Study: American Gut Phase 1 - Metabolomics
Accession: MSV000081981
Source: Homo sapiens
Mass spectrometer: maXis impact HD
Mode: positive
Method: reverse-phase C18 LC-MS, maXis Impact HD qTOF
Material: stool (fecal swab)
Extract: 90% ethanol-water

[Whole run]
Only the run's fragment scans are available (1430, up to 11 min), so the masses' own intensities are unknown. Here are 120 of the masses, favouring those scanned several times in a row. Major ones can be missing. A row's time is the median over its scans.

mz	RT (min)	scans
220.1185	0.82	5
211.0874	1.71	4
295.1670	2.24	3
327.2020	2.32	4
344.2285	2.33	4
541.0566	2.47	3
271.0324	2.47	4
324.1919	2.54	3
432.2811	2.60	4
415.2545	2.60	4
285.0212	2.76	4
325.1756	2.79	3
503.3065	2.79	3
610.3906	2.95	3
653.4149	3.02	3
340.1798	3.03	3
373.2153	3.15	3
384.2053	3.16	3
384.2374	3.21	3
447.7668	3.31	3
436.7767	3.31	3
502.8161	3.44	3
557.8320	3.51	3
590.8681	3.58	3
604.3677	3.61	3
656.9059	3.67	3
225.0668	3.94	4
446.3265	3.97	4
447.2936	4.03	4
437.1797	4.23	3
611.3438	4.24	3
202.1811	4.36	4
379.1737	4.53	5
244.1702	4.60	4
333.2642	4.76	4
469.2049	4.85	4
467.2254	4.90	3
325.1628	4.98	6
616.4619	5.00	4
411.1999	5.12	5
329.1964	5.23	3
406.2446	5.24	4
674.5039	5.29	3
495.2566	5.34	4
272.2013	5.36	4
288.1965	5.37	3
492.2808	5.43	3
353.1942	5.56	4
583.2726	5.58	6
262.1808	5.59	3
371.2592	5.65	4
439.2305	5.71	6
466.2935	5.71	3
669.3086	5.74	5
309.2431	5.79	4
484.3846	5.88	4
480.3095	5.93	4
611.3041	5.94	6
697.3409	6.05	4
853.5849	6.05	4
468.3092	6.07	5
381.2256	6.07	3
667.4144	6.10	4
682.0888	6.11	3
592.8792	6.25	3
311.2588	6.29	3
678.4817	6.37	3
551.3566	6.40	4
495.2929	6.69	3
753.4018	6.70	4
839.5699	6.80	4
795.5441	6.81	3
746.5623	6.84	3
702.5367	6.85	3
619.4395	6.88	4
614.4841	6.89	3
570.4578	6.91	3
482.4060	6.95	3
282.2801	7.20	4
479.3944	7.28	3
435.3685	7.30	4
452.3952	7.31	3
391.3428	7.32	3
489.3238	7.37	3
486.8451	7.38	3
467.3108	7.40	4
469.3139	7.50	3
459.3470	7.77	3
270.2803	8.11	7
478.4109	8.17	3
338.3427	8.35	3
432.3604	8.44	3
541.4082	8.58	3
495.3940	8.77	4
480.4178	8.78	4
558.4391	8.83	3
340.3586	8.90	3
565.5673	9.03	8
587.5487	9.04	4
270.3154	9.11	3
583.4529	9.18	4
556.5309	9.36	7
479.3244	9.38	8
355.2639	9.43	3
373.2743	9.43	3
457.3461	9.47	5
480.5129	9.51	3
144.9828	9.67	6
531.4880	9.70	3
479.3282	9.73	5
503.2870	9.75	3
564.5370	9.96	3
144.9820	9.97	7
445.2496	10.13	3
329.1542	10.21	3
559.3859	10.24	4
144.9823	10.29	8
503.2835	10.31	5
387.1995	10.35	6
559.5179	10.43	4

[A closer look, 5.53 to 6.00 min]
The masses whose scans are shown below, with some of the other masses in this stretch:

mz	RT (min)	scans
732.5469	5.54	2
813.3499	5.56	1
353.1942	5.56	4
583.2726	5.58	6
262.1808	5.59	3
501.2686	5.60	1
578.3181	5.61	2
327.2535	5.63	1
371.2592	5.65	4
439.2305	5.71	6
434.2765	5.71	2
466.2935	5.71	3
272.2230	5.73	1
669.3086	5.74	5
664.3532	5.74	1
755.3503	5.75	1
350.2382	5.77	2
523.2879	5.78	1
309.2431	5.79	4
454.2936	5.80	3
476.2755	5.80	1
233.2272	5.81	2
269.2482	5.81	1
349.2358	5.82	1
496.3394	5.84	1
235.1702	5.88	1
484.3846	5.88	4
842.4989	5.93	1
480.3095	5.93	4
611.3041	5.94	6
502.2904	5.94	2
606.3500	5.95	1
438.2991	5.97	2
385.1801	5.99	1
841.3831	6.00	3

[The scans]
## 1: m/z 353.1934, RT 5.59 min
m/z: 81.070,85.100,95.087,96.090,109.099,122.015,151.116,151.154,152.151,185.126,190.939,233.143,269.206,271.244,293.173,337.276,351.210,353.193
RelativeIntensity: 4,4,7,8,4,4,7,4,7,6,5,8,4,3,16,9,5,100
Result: Tentative composition C17H30NaO6+.

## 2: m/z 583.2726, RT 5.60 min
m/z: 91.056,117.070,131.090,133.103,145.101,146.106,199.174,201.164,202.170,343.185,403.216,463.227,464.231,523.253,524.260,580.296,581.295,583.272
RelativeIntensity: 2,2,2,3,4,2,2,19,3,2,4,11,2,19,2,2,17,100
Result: Tentative composition C27H44NaO12+. A better scan would help confirm this.
Peak assignments:
- 117.070 = C9H9+
- 145.101 = C11H13+
- 201.164 = C15H21+
- 343.185 = C19H28NaO4+
- 403.216 = C16H35O11+
- 463.227 = C23H36NaO8+
- 583.272 = precursor

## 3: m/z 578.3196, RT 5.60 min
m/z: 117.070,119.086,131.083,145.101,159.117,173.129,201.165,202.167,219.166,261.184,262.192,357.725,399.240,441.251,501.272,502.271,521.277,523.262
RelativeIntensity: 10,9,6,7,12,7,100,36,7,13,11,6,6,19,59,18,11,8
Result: Tentative composition C27H48NO12+. A better scan would help confirm this.

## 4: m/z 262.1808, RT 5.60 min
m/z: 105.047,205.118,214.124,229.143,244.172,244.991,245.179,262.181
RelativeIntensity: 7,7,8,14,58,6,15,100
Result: Tentative composition C16H24NO2+. A better scan would help confirm this.

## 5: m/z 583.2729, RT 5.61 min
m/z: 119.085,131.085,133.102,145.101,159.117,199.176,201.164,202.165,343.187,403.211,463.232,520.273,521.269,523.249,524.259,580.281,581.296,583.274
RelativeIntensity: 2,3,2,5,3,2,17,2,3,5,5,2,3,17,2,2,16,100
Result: Ion C27H44NaO12+, likely [M+Na]+ of C27H44O12; structure open.
Peak assignments:
- 119.085 = C9H11+
- 131.085 = C10H11+
- 145.101 = C11H13+
- 159.117 = C12H15+
- 201.164 = C15H21+
- 343.187 = C19H28NaO4+
- 521.269 = C26H42NaO9+ loss of CH2O3
- 523.249 = C25H40NaO10+ loss of C2H4O2
- 583.274 = precursor

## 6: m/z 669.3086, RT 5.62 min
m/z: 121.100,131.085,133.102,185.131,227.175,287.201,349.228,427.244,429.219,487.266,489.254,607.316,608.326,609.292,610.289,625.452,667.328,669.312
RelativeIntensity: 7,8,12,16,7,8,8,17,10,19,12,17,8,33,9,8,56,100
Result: Tentative composition C31H50NaO14+. A better scan would help confirm this.

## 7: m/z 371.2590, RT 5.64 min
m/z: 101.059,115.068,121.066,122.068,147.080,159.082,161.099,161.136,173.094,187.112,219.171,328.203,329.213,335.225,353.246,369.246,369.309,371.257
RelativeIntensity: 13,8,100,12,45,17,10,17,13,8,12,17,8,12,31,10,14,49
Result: Tentative composition C24H35O3+.

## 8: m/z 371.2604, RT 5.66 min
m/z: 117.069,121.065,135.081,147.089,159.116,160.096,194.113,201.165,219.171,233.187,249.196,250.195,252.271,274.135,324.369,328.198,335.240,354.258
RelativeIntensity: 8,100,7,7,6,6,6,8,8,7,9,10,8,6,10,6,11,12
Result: Tentative composition C24H35O3+. A better scan would help confirm this.
Peak assignments:
- 117.069 = C9H9+
- 121.065 = C8H9O+
- 135.081 = C9H11O+
- 159.116 = C12H15+

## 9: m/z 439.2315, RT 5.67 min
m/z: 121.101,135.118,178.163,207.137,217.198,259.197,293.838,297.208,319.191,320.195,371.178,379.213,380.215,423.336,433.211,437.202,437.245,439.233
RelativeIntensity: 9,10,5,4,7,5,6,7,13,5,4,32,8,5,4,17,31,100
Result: By mass alone: 121.101 C9H13+.

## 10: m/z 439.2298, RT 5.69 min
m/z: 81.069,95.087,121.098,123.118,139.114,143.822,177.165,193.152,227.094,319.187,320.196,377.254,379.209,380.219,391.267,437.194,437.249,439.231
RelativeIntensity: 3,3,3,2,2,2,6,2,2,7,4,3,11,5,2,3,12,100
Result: Tentative composition C21H36NaO8+.

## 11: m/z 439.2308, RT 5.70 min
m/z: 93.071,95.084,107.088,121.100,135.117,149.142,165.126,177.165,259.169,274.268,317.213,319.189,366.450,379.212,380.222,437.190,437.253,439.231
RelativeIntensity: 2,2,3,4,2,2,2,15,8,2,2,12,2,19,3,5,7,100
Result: Tentative composition C21H36NaO8+. A better scan would help confirm this.

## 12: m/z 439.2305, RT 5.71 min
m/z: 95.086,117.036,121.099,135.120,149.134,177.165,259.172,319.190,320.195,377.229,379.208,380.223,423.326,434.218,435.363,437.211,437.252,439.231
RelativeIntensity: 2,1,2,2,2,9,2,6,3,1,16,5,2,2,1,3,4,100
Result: Tentative composition C21H36NaO8+.

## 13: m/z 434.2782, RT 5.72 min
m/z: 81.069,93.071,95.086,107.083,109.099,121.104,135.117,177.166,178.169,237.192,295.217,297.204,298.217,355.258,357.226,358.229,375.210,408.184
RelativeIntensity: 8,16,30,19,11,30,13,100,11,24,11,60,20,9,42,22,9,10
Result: By mass alone: 135.117 C10H15+, 95.086 C7H11+.

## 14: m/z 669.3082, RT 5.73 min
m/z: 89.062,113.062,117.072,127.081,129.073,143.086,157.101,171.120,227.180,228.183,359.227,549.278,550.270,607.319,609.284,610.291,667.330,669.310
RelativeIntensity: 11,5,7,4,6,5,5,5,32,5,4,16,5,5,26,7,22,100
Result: Tentative composition C31H50NaO14+. A better scan would help confirm this.

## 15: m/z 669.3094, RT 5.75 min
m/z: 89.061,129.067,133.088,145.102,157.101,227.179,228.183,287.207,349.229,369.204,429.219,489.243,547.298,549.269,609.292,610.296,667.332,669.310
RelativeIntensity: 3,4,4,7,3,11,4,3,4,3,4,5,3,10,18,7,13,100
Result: Tentative composition C31H50NaO14+.
Peak assignments:
- 145.102 = C11H13+
- 157.101 = C12H13+
- 227.179 = C17H23+
- 369.204 = C21H30NaO4+
- 489.243 = C25H38NaO8+
- 547.298 = C23H47O14+
- 609.292 = C31H45O12+
- 669.310 = precursor

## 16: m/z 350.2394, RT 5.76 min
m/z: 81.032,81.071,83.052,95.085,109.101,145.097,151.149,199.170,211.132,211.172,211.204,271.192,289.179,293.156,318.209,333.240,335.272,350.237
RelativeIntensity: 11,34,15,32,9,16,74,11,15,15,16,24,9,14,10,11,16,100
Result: By mass alone: 109.101 C8H13+, 95.085 C7H11+.

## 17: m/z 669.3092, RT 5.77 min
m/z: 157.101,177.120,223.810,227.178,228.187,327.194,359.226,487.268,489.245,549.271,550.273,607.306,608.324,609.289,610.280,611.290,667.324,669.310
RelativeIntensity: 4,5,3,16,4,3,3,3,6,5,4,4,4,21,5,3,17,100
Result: Tentative composition C31H50NaO14+.
Peak assignments:
- 157.101 = C12H13+
- 227.178 = C17H23+
- 228.187 = C17H24+•
- 489.245 = C25H38NaO8+
- 549.271 = C29H41O10+
- 607.306 = C30H48NaO11+ loss of CH2O3
- 669.310 = precursor

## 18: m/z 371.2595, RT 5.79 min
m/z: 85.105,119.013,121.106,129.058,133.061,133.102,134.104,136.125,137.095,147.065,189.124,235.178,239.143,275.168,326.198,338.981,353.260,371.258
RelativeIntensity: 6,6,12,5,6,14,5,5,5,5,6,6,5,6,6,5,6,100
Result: Ion formula C24H35O3+; adduct and structure open. A better scan would help confirm this.

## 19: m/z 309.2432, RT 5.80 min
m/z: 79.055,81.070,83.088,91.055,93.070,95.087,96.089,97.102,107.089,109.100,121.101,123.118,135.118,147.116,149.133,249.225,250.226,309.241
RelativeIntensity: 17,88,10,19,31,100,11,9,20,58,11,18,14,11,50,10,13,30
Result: Ion formula C19H33O3+; adduct and structure open. A better scan would help confirm this.

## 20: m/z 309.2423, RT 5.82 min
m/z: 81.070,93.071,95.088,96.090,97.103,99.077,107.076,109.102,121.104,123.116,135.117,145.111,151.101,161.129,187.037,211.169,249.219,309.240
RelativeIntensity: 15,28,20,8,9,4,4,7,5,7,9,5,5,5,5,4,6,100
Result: Ion formula C19H33O3+; adduct and structure open.

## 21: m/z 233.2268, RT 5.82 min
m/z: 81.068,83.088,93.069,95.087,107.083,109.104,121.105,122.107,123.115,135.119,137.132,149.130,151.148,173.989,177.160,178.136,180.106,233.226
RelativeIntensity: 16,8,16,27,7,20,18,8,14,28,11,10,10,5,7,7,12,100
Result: Ion formula C17H29+; adduct and structure open. A better scan would help confirm this. Some main peaks are unassigned, so the spectrum may be mixed.

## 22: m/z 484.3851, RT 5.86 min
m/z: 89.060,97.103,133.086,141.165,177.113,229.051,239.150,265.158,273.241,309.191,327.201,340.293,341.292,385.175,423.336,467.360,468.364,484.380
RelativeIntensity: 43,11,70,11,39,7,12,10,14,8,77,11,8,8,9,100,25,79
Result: Tentative composition C24H54NO8+. A better scan would help confirm this.
Peak assignments:
- 89.060 = C4H9O2+
- 177.113 = C11H15NO+•
- 239.150 = C10H23O6+
- 327.201 = C14H31O8+
- 484.380 = precursor

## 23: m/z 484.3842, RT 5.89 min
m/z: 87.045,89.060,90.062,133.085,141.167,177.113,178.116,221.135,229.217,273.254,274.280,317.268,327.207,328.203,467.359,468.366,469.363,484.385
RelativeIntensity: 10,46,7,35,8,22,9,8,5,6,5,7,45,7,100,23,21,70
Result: Tentative composition C24H54NO8+. A better scan would help confirm this.
Peak assignments:
- 87.045 = C4H7O2+
- 89.060 = C4H9O2+
- 177.113 = C11H15NO+•
- 229.217 = C14H29O2+
- 467.359 = C24H51O8+ loss of NH3
- 484.385 = precursor

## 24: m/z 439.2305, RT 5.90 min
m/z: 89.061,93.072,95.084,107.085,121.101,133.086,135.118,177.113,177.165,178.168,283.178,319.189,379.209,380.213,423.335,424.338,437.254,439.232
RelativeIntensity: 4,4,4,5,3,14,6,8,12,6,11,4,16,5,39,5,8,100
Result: Tentative composition C21H36NaO8+. A better scan would help confirm this.

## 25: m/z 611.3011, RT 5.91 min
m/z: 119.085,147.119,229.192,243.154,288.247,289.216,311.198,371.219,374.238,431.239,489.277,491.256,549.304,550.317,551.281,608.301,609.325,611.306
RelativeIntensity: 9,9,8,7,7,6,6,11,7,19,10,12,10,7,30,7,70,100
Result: Tentative composition C29H48NaO12+. A better scan would help confirm this.

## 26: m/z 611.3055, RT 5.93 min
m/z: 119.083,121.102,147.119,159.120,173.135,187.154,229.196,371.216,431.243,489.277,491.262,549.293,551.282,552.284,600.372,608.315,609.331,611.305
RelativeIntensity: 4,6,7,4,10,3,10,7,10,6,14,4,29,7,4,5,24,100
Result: Tentative composition C29H48NaO12+. A better scan would help confirm this.

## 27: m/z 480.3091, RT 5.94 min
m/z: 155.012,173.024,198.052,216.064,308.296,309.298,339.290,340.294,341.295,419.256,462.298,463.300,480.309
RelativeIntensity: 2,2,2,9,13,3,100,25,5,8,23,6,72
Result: Fragments are those of a lysophosphatidylethanolamine. Mass fits LPE 18:1, C23H46NO7P, as [M+H]+. The chain is known only by its carbons and double bonds.
Peak assignments:
- 216.064 = C5H15NO6P+
- 339.290 = C21H39O3+
- 419.256 = C21H40O6P+ loss of C2H7NO
- 462.298 = C23H45NO6P+ loss of H2O
- 480.309 = precursor

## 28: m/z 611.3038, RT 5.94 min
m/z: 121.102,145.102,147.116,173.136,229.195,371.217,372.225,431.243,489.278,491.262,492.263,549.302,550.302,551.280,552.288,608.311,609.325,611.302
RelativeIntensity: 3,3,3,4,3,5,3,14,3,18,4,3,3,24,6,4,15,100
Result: Tentative composition C29H48NaO12+. A better scan would help confirm this.
Peak assignments:
- 145.102 = C11H13+
- 147.116 = C11H15+
- 229.195 = C17H25+
- 371.217 = C21H32NaO4+
- 372.225 = C21H33NaO4+•
- 549.302 = C28H46NaO9+ loss of CH2O3
- 551.280 = C27H44NaO10+ loss of C2H4O2
- 552.288 = C27H45NaO10+•
- 611.302 = precursor

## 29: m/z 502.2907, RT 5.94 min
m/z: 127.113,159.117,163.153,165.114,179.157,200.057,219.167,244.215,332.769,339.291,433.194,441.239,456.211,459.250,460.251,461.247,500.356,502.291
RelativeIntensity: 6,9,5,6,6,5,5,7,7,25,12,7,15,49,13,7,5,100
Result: Appears at about the same time as scan 27, and together they fit one molecule, C23H46NO7P, as [M+H]+ there and [M+Na]+ here. Tentatively the lipid LPE 18:1 (C23H46NO7P, [M+Na]+).
Peak assignments:
- 159.117 = C12H15+
- 165.114 = C10H15NO+•
- 441.239 = C21H39NaO6P+ loss of C2H7NO
- 459.250 = C21H41NaO7P+ loss of C2H5N
- 502.291 = precursor

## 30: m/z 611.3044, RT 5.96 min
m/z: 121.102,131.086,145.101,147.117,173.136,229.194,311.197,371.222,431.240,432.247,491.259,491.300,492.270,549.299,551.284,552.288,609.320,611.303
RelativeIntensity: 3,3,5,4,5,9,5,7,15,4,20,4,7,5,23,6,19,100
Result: Tentative composition C29H48NaO12+. A better scan would help confirm this.
Peak assignments:
- 145.101 = C11H13+
- 147.117 = C11H15+
- 229.194 = C17H25+
- 311.197 = C19H28NaO2+
- 431.240 = C23H36NaO6+
- 432.247 = C23H37NaO6+•
- 491.259 = C25H40NaO8+
- 611.303 = precursor

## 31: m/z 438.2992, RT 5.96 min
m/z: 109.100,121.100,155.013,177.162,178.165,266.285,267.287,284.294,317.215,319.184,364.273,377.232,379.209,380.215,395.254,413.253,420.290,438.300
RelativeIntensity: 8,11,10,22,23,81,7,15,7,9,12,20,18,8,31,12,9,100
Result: Tentative composition C21H45NO6P+.
Peak assignments:
- 109.100 = C8H13+
- 266.285 = C18H36N+
- 284.294 = C18H38NO+
- 395.254 = C19H40O6P+ loss of C2H5N
- 438.300 = precursor

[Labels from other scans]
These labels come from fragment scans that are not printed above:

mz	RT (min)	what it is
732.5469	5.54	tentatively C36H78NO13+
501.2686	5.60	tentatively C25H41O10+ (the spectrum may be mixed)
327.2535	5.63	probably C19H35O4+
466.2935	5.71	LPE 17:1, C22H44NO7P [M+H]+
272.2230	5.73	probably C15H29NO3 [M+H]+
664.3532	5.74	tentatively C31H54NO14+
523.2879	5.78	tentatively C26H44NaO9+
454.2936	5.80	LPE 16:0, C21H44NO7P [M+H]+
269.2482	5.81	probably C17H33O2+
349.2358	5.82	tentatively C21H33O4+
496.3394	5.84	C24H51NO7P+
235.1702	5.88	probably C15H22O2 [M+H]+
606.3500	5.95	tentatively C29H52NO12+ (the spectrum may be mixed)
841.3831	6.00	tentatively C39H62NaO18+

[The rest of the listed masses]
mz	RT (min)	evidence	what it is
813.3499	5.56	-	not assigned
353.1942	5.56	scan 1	tentatively C17H30NaO6+
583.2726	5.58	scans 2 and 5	probably C27H44O12 [M+Na]+
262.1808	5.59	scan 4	tentatively C16H24NO2+
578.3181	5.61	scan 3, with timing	probably [M+NH4]+ of the molecule that gives 583.2726 (C27H44O12)
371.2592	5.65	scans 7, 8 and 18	tentatively C24H35O3+
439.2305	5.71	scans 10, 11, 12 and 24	tentatively C21H36NaO8+
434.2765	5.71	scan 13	not assigned
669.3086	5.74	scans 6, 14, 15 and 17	tentatively C31H50NaO14+
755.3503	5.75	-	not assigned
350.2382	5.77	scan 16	not assigned
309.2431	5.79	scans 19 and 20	probably C19H33O3+
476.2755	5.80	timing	probably [M+Na]+ of the molecule that gives 454.2936 (LPE 16:0)
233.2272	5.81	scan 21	probably C17H29+ (the spectrum may be mixed)
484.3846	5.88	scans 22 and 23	tentatively C24H54NO8+
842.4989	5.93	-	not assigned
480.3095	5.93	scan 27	LPE 18:1, C23H46NO7P [M+H]+
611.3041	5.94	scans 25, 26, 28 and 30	tentatively C29H48NaO12+
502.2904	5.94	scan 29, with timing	probably [M+Na]+ of the molecule that gives 480.3095 (LPE 18:1)
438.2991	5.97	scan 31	tentatively C21H45NO6P+
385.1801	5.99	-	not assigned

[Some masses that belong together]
- At 5.58 min, 2 masses probably come from one molecule, C27H44O12: 583.2726 [M+Na]+ and 578.3181 [M+NH4]+.
- At 5.80 min, 2 masses probably come from one molecule, LPE 16:0 (C21H44NO7P): 454.2936 [M+H]+ and 476.2755 [M+Na]+.
- At 5.93 min, 2 masses probably come from one molecule, LPE 18:1 (C23H46NO7P): 480.3095 [M+H]+ and 502.2904 [M+Na]+.